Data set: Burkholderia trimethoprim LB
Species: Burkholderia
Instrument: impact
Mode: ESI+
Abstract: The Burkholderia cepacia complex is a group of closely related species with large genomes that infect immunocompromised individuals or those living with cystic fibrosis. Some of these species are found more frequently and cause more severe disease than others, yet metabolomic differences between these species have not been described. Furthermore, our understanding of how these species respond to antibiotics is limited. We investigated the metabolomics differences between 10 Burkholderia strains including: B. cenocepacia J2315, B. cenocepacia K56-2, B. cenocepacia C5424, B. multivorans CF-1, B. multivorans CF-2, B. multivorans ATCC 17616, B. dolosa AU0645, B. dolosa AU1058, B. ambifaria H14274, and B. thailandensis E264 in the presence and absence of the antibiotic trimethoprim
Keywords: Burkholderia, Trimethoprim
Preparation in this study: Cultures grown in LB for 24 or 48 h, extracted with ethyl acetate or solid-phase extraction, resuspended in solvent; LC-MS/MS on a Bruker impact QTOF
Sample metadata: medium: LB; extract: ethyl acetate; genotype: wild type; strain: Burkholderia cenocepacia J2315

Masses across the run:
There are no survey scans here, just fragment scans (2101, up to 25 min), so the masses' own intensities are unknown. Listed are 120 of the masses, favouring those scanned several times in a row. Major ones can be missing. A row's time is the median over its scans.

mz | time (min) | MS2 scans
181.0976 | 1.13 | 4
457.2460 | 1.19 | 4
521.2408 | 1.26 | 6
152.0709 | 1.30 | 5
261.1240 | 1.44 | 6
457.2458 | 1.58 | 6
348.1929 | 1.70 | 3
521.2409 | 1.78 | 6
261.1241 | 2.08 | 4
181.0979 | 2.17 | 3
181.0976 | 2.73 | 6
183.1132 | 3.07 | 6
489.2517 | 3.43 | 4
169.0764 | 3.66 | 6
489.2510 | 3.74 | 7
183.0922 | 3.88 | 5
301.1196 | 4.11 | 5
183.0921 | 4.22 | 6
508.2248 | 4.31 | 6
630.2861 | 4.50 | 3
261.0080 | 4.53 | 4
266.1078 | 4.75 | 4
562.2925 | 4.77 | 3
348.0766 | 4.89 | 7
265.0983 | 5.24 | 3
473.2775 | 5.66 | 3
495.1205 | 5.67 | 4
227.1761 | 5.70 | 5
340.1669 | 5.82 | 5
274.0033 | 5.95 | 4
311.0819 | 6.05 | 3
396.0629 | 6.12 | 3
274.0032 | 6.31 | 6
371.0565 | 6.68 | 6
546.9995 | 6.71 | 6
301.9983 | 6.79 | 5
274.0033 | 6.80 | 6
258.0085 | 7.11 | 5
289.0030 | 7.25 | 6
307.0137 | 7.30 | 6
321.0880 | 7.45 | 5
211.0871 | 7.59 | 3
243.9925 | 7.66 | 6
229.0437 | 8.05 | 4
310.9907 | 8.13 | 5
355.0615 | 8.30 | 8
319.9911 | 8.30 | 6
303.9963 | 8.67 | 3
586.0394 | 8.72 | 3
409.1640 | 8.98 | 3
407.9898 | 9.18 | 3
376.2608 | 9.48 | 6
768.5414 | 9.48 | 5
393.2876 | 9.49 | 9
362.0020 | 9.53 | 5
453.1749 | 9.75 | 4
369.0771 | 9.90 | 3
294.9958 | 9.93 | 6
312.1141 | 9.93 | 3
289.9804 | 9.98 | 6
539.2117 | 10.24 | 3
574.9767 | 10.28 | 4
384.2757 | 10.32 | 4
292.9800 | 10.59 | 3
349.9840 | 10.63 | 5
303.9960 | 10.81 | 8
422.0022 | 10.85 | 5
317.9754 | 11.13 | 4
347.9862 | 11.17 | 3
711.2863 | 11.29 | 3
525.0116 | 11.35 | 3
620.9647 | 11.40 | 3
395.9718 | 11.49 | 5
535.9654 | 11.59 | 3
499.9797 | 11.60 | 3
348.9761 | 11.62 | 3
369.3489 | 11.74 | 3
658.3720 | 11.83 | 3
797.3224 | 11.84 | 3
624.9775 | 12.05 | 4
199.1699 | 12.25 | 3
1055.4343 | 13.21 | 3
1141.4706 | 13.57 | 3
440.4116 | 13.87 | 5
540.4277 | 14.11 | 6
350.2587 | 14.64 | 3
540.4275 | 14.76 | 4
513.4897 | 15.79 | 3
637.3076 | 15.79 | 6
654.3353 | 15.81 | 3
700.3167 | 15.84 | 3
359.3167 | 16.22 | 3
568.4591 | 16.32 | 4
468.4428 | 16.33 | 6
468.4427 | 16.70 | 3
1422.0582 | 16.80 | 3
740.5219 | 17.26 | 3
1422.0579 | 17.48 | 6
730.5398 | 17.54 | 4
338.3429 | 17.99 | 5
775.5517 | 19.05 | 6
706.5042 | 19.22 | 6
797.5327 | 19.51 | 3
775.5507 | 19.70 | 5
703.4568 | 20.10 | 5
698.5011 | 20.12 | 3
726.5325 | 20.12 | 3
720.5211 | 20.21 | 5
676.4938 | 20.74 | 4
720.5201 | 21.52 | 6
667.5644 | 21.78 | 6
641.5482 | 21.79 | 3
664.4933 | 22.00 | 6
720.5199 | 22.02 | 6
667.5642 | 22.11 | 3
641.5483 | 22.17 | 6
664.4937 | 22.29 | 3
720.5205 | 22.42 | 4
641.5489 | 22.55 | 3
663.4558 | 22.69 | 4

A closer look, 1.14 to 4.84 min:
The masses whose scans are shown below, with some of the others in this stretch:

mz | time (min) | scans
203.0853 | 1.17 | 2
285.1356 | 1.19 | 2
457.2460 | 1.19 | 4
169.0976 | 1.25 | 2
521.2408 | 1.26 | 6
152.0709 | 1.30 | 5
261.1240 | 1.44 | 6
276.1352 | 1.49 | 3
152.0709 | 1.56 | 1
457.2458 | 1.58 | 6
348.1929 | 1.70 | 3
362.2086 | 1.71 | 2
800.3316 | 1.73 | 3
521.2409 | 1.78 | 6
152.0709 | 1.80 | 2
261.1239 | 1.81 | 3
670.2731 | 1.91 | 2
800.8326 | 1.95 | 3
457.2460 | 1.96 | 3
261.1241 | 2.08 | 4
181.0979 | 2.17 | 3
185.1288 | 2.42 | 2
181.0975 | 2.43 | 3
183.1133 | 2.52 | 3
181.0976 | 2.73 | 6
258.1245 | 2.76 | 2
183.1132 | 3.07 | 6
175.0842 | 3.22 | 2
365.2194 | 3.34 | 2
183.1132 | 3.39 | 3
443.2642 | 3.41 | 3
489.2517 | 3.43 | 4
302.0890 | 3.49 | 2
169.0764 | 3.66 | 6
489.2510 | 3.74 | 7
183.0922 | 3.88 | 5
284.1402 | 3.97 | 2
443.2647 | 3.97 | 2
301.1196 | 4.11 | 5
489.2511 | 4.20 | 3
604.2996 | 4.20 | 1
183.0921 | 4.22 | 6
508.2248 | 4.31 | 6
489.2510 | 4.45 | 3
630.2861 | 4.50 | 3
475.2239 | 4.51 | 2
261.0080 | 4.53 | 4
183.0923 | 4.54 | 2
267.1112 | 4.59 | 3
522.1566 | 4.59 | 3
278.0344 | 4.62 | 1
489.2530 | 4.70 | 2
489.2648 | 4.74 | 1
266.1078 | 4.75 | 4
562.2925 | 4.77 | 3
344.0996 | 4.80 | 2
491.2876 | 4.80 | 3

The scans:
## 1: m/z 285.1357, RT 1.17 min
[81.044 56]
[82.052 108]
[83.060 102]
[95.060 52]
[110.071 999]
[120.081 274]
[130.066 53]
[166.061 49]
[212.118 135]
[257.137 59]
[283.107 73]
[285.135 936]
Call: Likely CYCLO(-HIS-PHE), O=C1NC(Cc2cnc[nH]2)C(=O)NC1Cc1ccccc1 or a close isomer (C15H16N4O2, [M+H]+). Class: Carboxylic acids and derivatives.
Assigned peaks:
- 81.044 C4H5N2+
- 83.060 C4H7N2+
- 95.060 C5H7N2+
- 110.071 C5H8N3+
- 120.081 C8H10N+
- 130.066 C9H8N+
- 166.061 C7H8N3O2+
- 212.118 C13H14N3+
- 285.135 C15H17N4O2+ (precursor)

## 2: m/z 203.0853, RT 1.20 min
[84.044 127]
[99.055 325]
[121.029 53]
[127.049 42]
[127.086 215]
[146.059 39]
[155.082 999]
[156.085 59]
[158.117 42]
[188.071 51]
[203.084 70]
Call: Ion C8H15N2O2S+, likely [M+H]+ of C8H14N2O2S; structure open.
Possible structures for C8H14N2O2S [M+H]+ (probability):
- 0.16 3-methyl-6-(2-methylsulfanylethyl)piperazine-2,5-dione, CSCCC1NC(=O)C(C)NC1=O (in silico)
- 0.84 something else
Assigned peaks:
- 84.044 C4H6NO+
- 99.055 C4H7N2O+
- 127.049 C5H7N2O2+
- 127.086 C6H11N2O+
- 155.082 C7H11N2O2+
- 203.084 C8H15N2O2S+ (precursor)

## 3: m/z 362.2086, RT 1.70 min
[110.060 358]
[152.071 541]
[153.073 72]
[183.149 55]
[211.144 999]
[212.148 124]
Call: Formula candidates: C19H28N3O4+ 0.75. If right, neutral C19H27N3O4, [M+H]+. If C19H28N3O4+: fragments: 211.144 C11H19N2O2+, 183.149 C10H19N2O+, 152.071 C8H10NO2+, 110.060 C6H8NO+.

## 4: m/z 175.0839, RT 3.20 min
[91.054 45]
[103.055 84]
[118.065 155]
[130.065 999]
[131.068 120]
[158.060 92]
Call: Not annotated.

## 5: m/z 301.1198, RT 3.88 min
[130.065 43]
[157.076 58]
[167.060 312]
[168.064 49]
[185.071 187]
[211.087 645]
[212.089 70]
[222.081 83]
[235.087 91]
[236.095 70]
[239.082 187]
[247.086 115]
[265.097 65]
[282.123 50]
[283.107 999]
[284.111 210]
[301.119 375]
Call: Tentatively 3,4,5-trihydroxy-1-(9H-pyrido[3,4-b]indol-1-yl)pentan-1-one, O=C(CC(O)C(O)CO)c1nccc2c1[nH]c1ccccc12 (C16H16N2O4, [M+H]+).
Possible structures for C16H16N2O4 [M+H]+ (probability):
- 0.55 3,4,5-trihydroxy-1-(9H-pyrido[3,4-b]indol-1-yl)pentan-1-one, O=C(CC(O)C(O)CO)c1nccc2c1[nH]c1ccccc12
- 0.04 3,4,5-trihydroxy-2-(9H-pyrido[3,4-b]indol-1-yl)pentanal, O=CC(c1nccc2c1[nH]c1ccccc12)C(O)C(O)CO
- 0.41 something else
Assigned peaks:
- 130.065 C9H8N+
- 157.076 C10H9N2+
- 167.060 C11H7N2+
- 185.071 C11H9N2O+
- 211.087 C13H11N2O+
- 235.087 C15H11N2O+
- 239.082 C14H11N2O2+
- 247.086 C16H11N2O+
- 265.097 C16H13N2O2+
- 283.107 C16H15N2O3+
- 301.119 C16H17N2O4+ (precursor)

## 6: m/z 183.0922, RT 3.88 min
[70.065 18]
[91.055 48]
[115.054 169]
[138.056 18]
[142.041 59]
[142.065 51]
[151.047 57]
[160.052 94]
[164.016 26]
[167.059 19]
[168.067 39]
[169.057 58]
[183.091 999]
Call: Harman, Cc1nccc2c1[nH]c1ccccc12; C12H10N2, [M+H]+. No standard was run.

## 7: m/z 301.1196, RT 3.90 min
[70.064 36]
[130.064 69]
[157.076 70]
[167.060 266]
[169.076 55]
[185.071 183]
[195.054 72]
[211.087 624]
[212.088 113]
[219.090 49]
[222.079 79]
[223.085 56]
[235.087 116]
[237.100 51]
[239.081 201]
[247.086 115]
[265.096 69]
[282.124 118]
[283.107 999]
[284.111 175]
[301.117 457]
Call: Tentatively 3,4,5-trihydroxy-1-(9H-pyrido[3,4-b]indol-1-yl)pentan-1-one, O=C(CC(O)C(O)CO)c1nccc2c1[nH]c1ccccc12 (C16H16N2O4, [M+H]+).
Possible structures for C16H16N2O4 [M+H]+ (probability):
- 0.55 3,4,5-trihydroxy-1-(9H-pyrido[3,4-b]indol-1-yl)pentan-1-one, O=C(CC(O)C(O)CO)c1nccc2c1[nH]c1ccccc12
- 0.04 3,4,5-trihydroxy-2-(9H-pyrido[3,4-b]indol-1-yl)pentanal, O=CC(c1nccc2c1[nH]c1ccccc12)C(O)C(O)CO
- 0.41 something else
Assigned peaks:
- 130.064 C9H8N+
- 157.076 C10H9N2+
- 167.060 C11H7N2+
- 169.076 C11H9N2+
- 185.071 C11H9N2O+
- 195.054 C12H7N2O+
- 211.087 C13H11N2O+
- 235.087 C15H11N2O+
- 239.081 C14H11N2O2+
- 247.086 C16H11N2O+
- 265.096 C16H13N2O2+
- 283.107 C16H15N2O3+
- 301.117 C16H17N2O4+ (precursor)

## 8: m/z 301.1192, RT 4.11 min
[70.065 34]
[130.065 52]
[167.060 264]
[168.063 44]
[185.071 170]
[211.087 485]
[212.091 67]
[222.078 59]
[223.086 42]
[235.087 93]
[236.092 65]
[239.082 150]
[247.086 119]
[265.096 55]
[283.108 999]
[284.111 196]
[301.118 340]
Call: Tentatively 3,4,5-trihydroxy-1-(9H-pyrido[3,4-b]indol-1-yl)pentan-1-one, O=C(CC(O)C(O)CO)c1nccc2c1[nH]c1ccccc12 (C16H16N2O4, [M+H]+).
Possible structures for C16H16N2O4 [M+H]+ (probability):
- 0.54 3,4,5-trihydroxy-1-(9H-pyrido[3,4-b]indol-1-yl)pentan-1-one, O=C(CC(O)C(O)CO)c1nccc2c1[nH]c1ccccc12
- 0.04 3,4,5-trihydroxy-2-(9H-pyrido[3,4-b]indol-1-yl)pentanal, O=CC(c1nccc2c1[nH]c1ccccc12)C(O)C(O)CO
- 0.42 something else
Assigned peaks:
- 130.065 C9H8N+
- 167.060 C11H7N2+
- 185.071 C11H9N2O+
- 211.087 C13H11N2O+
- 223.086 C14H11N2O+
- 235.087 C15H11N2O+
- 236.092 C12H14NO4+
- 239.082 C14H11N2O2+
- 247.086 C16H11N2O+
- 265.096 C16H13N2O2+
- 283.108 C16H15N2O3+
- 301.118 C16H17N2O4+ (precursor)

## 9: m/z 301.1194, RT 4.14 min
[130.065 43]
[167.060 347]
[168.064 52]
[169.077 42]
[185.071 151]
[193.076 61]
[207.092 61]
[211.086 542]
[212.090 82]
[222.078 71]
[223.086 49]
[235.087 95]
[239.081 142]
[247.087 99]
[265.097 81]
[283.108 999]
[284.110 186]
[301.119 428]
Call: Tentatively 3,4,5-trihydroxy-1-(9H-pyrido[3,4-b]indol-1-yl)pentan-1-one, O=C(CC(O)C(O)CO)c1nccc2c1[nH]c1ccccc12 (C16H16N2O4, [M+H]+). Class: Harmala alkaloids.
Possible structures for C16H16N2O4 [M+H]+ (probability):
- 0.56 3,4,5-trihydroxy-1-(9H-pyrido[3,4-b]indol-1-yl)pentan-1-one, O=C(CC(O)C(O)CO)c1nccc2c1[nH]c1ccccc12
- 0.44 something else
Assigned peaks:
- 130.065 C9H8N+
- 167.060 C11H7N2+
- 185.071 C11H9N2O+
- 193.076 C13H9N2+
- 207.092 C14H11N2+
- 211.086 C13H11N2O+
- 223.086 C14H11N2O+
- 235.087 C15H11N2O+
- 239.081 C14H11N2O2+
- 247.087 C16H11N2O+
- 265.097 C16H13N2O2+
- 283.108 C16H15N2O3+
- 301.119 C16H17N2O4+ (precursor)

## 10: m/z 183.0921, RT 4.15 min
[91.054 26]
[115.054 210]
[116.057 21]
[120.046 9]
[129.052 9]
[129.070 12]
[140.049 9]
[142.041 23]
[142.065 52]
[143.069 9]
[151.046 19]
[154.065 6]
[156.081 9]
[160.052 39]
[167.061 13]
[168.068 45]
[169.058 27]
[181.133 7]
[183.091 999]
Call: Likely Harman, Cc1nccc2c1[nH]c1ccccc12 (C12H10N2, [M+H]+). Class: Harmala alkaloids.
Possible structures for C12H10N2 [M+H]+ (probability):
- 0.89 Harman, Cc1nccc2c1[nH]c1ccccc12
- 0.11 something else
Assigned peaks:
- 91.054 C7H7+
- 115.054 C9H7+
- 129.070 C10H9+
- 140.049 C10H6N+
- 142.065 C10H8N+
- 156.081 C11H10N+
- 167.061 C11H7N2+
- 168.068 C11H8N2+•
- 183.091 C12H11N2+ (precursor)

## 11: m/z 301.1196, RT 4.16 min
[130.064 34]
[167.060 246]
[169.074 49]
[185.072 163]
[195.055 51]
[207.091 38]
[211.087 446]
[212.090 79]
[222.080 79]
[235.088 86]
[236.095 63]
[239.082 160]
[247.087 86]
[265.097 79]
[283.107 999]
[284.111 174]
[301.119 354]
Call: Tentatively 3,4,5-trihydroxy-1-(9H-pyrido[3,4-b]indol-1-yl)pentan-1-one, O=C(CC(O)C(O)CO)c1nccc2c1[nH]c1ccccc12 (C16H16N2O4, [M+H]+).
Possible structures for C16H16N2O4 [M+H]+ (probability):
- 0.54 3,4,5-trihydroxy-1-(9H-pyrido[3,4-b]indol-1-yl)pentan-1-one, O=C(CC(O)C(O)CO)c1nccc2c1[nH]c1ccccc12
- 0.04 3,4,5-trihydroxy-2-(9H-pyrido[3,4-b]indol-1-yl)pentanal, O=CC(c1nccc2c1[nH]c1ccccc12)C(O)C(O)CO
- 0.42 something else
Assigned peaks:
- 167.060 C11H7N2+
- 185.072 C11H9N2O+
- 195.055 C12H7N2O+
- 211.087 C13H11N2O+
- 239.082 C14H11N2O2+
- 247.087 C16H11N2O+
- 265.097 C16H13N2O2+
- 283.107 C16H15N2O3+
- 301.119 C16H17N2O4+ (precursor)

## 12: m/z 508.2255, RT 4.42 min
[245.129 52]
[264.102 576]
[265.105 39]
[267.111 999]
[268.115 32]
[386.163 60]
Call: Formula candidates: C26H35N3NaO4S+ 0.18.

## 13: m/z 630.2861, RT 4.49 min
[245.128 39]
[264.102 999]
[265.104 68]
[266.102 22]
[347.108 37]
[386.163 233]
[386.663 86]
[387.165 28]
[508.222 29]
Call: Formula candidates: C32H44N3O8S+ 0.15.

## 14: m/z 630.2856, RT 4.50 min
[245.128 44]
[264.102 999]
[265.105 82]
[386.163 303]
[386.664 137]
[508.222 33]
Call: Formula candidates: C32H44N3O8S+ 0.12.

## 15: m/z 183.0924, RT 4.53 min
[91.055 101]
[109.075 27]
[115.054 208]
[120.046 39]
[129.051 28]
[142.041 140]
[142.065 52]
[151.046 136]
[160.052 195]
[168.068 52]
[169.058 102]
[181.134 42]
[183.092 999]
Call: Likely Harman, Cc1nccc2c1[nH]c1ccccc12 (C12H10N2, [M+H]+).

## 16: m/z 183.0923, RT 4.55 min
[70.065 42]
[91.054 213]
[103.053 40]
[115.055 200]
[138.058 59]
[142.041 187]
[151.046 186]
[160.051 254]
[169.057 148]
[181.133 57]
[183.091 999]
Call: Likely Harman, Cc1nccc2c1[nH]c1ccccc12 (C12H10N2, [M+H]+).

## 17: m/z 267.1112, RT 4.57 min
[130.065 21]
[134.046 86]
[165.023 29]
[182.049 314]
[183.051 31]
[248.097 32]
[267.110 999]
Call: Small ions: 134.046 C5H4N5+, 130.065 C9H8N+.

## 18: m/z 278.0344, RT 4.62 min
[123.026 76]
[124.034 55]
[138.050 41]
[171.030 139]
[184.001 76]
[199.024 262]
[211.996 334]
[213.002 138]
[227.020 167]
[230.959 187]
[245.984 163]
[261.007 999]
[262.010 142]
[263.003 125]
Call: Ion formula probably C10H16NO2S3+. This ion alone may not settle the call.
Assigned peaks:
- 123.026 C7H7S+
- 171.030 C8H11S2+
- 199.024 C9H11OS2+
- 227.020 C10H11O2S2+
- 245.984 C9H10O2S3+•
- 261.007 C10H13O2S3+

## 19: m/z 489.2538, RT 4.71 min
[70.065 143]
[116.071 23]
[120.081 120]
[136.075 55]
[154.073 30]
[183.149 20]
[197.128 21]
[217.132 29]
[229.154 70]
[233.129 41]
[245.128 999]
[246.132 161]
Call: The ion at 245.128 would be the monomer if this is a proton-bound dimer. Small ions: 136.075 C8H10NO+, 120.081 C8H10N+, 70.065 C4H8N+.

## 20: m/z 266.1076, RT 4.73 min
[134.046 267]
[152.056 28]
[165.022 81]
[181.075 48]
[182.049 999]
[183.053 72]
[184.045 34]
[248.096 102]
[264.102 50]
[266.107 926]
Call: Likely CSc1nc(NCC=C(C)CO)c2[nH]cnc2n1 (C11H15N5OS, [M+H]+). Class: Imidazopyrimidines.
Possible structures for C11H15N5OS [M+H]+ (probability):
- 0.73 CSc1nc(NCC=C(C)CO)c2[nH]cnc2n1
- 0.27 something else
Assigned peaks:
- 134.046 C5H4N5+
- 165.022 C6H5N4S+
- 182.049 C6H8N5S+
- 248.096 C11H14N5S+

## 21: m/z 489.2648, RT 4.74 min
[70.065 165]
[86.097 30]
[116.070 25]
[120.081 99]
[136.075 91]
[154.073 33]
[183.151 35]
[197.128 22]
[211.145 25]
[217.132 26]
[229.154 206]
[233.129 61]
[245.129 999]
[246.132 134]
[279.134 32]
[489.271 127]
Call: Small ions: 136.075 C8H10NO+, 120.081 C8H10N+, 70.065 C4H8N+. Commonly read as 70.065 (proline immonium), though other structures fit.

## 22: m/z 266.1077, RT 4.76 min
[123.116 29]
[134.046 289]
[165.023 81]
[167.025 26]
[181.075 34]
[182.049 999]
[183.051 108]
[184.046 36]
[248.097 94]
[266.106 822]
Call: Likely CSc1nc(NCC=C(C)CO)c2[nH]cnc2n1 (C11H15N5OS, [M+H]+). Class: Imidazopyrimidines.
Possible structures for C11H15N5OS [M+H]+ (probability):
- 0.73 CSc1nc(NCC=C(C)CO)c2[nH]cnc2n1
- 0.27 something else
Assigned peaks:
- 134.046 C5H4N5+
- 165.023 C6H5N4S+
- 182.049 C6H8N5S+
- 248.097 C11H14N5S+
- 266.106 C11H16N5OS+ (precursor)

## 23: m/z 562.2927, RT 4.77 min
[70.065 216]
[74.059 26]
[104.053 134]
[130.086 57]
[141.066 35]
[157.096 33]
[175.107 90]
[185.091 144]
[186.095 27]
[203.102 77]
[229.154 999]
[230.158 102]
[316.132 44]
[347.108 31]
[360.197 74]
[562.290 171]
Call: Ion C24H44N5O8S+, likely [M+H]+ of C24H43N5O8S; structure open.
Possible structures for C24H43N5O8S [M+H]+ (probability):
- 0.07 CSCCC(NC(=O)C(NC(=O)C(N)C(C)O)C(C)O)C(=O)N1CCCC1C(=O)NC(CC(C)C)C(=O)O (in silico)
- 0.05 CCC(C)C(NC(=O)C1CCCN1C(=O)C(CCSC)NC(=O)C(NC(=O)C(N)C(C)O)C(C)O)C(=O)O (in silico)
- 0.88 something else
Assigned peaks:
- 70.065 C4H8N+
- 104.053 C4H10NS+
- 130.086 C6H12NO2+
- 175.107 C7H15N2O3+
- 185.091 C8H13N2O3+
- 203.102 C8H15N2O4+
- 229.154 C11H21N2O3+
- 316.132 C13H22N3O4S+
- 562.290 C24H44N5O8S+ (precursor)

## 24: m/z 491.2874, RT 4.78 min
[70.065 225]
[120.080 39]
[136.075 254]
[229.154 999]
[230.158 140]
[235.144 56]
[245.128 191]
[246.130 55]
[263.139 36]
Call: Tentatively tyrosyl-l-valyl-l-prolyl-l-leucine, CC(C)CC(NC(=O)C1CCCN1C(=O)C(NC(=O)C(N)Cc1ccc(O)cc1)C(C)C)C(=O)O or a related isomer (C25H38N4O6, [M+H]+).
Possible structures for C25H38N4O6 [M+H]+ (probability):
- 0.44 tyrosyl-l-valyl-l-prolyl-l-leucine, CC(C)CC(NC(=O)C1CCCN1C(=O)C(NC(=O)C(N)Cc1ccc(O)cc1)C(C)C)C(=O)O
- 0.04 CCC(C)C(NC(=O)C1CCCN1C(=O)C(NC(=O)C(N)Cc1ccc(O)cc1)C(C)C)C(=O)O (in silico)
- 0.52 something else
Assigned peaks:
- 70.065 C4H8N+
- 136.075 C8H10NO+
- 229.154 C11H21N2O3+
- 235.144 C13H19N2O2+
- 245.128 C14H17N2O2+

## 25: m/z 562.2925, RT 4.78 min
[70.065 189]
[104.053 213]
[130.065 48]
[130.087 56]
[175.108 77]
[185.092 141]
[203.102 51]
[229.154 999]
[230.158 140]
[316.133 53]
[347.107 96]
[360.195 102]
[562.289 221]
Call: Ion C24H44N5O8S+, likely [M+H]+ of C24H43N5O8S; structure open.
Possible structures for C24H43N5O8S [M+H]+ (probability):
- 0.07 CSCCC(NC(=O)C(NC(=O)C(N)C(C)O)C(C)O)C(=O)N1CCCC1C(=O)NC(CC(C)C)C(=O)O (in silico)
- 0.05 CCC(C)C(NC(=O)C1CCCN1C(=O)C(CCSC)NC(=O)C(NC(=O)C(N)C(C)O)C(C)O)C(=O)O (in silico)
- 0.88 something else
Assigned peaks:
- 70.065 C4H8N+
- 104.053 C4H10NS+
- 130.065 C9H8N+
- 175.108 C7H15N2O3+
- 185.092 C8H13N2O3+
- 203.102 C8H15N2O4+
- 229.154 C11H21N2O3+
- 316.133 C13H22N3O4S+
- 360.195 C16H30N3O4S+
- 562.289 C24H44N5O8S+ (precursor)

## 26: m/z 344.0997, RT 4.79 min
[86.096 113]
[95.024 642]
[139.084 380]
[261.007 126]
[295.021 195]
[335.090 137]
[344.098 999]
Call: Small ions: 95.024 C4H3N2O+, 86.096 C5H12N+. Commonly read as 86.096 (leucine or isoleucine immonium), though other structures fit.

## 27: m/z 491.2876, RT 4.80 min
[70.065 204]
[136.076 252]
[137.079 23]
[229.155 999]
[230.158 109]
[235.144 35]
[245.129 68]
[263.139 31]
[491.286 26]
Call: Tentatively tyrosyl-l-valyl-l-prolyl-l-leucine, CC(C)CC(NC(=O)C1CCCN1C(=O)C(NC(=O)C(N)Cc1ccc(O)cc1)C(C)C)C(=O)O or a related isomer (C25H38N4O6, [M+H]+).
Possible structures for C25H38N4O6 [M+H]+ (probability):
- 0.45 tyrosyl-l-valyl-l-prolyl-l-leucine, CC(C)CC(NC(=O)C1CCCN1C(=O)C(NC(=O)C(N)Cc1ccc(O)cc1)C(C)C)C(=O)O
- 0.04 CCC(C)C(NC(=O)C1CCCN1C(=O)C(NC(=O)C(N)Cc1ccc(O)cc1)C(C)C)C(=O)O (in silico)
- 0.51 something else
Assigned peaks:
- 70.065 C4H8N+
- 136.076 C8H10NO+
- 229.155 C11H21N2O3+
- 245.129 C14H17N2O2+
- 491.286 C25H39N4O6+ (precursor)

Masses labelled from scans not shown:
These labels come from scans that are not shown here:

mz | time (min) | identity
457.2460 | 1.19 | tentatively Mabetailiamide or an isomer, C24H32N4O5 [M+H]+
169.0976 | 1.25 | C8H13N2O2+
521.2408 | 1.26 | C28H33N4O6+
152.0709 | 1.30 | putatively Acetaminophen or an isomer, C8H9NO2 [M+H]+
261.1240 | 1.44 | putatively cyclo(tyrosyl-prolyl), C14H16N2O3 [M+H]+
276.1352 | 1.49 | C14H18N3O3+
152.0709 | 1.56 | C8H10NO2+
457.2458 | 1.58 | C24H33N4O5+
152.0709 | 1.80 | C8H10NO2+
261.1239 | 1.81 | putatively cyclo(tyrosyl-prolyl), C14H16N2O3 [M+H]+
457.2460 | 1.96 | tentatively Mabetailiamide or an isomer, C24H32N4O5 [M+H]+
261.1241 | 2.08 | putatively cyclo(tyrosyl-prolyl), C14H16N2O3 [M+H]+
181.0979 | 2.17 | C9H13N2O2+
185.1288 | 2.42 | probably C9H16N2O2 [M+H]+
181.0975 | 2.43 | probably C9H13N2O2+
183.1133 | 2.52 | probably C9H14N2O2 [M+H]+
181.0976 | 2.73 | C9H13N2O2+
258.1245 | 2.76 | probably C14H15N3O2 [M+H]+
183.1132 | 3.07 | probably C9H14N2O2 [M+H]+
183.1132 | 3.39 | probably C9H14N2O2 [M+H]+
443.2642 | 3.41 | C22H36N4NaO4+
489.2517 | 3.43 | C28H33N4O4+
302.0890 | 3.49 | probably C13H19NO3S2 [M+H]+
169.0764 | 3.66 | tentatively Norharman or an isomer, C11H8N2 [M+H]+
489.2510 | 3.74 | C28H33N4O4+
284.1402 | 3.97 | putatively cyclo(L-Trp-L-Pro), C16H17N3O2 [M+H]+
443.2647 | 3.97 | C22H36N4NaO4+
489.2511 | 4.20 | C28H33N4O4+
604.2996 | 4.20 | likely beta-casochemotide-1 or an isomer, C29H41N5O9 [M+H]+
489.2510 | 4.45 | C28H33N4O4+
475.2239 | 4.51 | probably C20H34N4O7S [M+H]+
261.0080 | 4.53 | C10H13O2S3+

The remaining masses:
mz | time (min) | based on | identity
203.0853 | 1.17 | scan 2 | probably C8H14N2O2S [M+H]+
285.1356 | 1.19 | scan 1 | likely CYCLO(-HIS-PHE) or an isomer, C15H16N4O2 [M+H]+
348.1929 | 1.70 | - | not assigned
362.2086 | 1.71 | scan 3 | not assigned
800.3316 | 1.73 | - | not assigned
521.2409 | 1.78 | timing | probably [2M+H]+ of the molecule that gives 261.1239 (putatively cyclo(tyrosyl-prolyl))
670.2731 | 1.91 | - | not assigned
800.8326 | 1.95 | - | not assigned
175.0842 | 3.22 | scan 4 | not assigned
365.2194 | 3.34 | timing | probably [2M+H]+ of the molecule that gives 183.1132 (C9H14N2O2)
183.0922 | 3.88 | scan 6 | likely Harman, C12H10N2 [M+H]+
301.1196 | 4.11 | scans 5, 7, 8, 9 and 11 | tentatively 3,4,5-trihydroxy-1-(9H-pyrido[3,4-b]indol-1-yl)pentan-1-one, C16H16N2O4 [M+H]+
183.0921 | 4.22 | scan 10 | likely Harman, C12H10N2 [M+H]+
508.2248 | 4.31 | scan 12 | not assigned
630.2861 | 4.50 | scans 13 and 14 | not assigned
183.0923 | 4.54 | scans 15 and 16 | likely Harman, C12H10N2 [M+H]+
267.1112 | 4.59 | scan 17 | not assigned
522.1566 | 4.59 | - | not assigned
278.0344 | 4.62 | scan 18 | tentatively C10H16NO2S3+
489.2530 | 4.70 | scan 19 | not assigned
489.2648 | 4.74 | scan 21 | not assigned
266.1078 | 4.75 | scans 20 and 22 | likely CSc1nc(NCC=C(C)CO)c2[nH]cnc2n1, C11H15N5OS [M+H]+
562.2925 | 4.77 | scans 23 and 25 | probably C24H43N5O8S [M+H]+
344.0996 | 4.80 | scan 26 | not assigned
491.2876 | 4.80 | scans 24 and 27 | tentatively tyrosyl-l-valyl-l-prolyl-l-leucine or an isomer, C25H38N4O6 [M+H]+

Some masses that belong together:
- At 1.81 min, 2 masses probably come from one molecule, putatively cyclo(tyrosyl-prolyl) (C14H16N2O3): 261.1239 [M+H]+ and 521.2409 [2M+H]+.
- At 3.39 min, 2 masses probably come from one molecule, C9H14N2O2: 183.1132 [M+H]+ and 365.2194 [2M+H]+.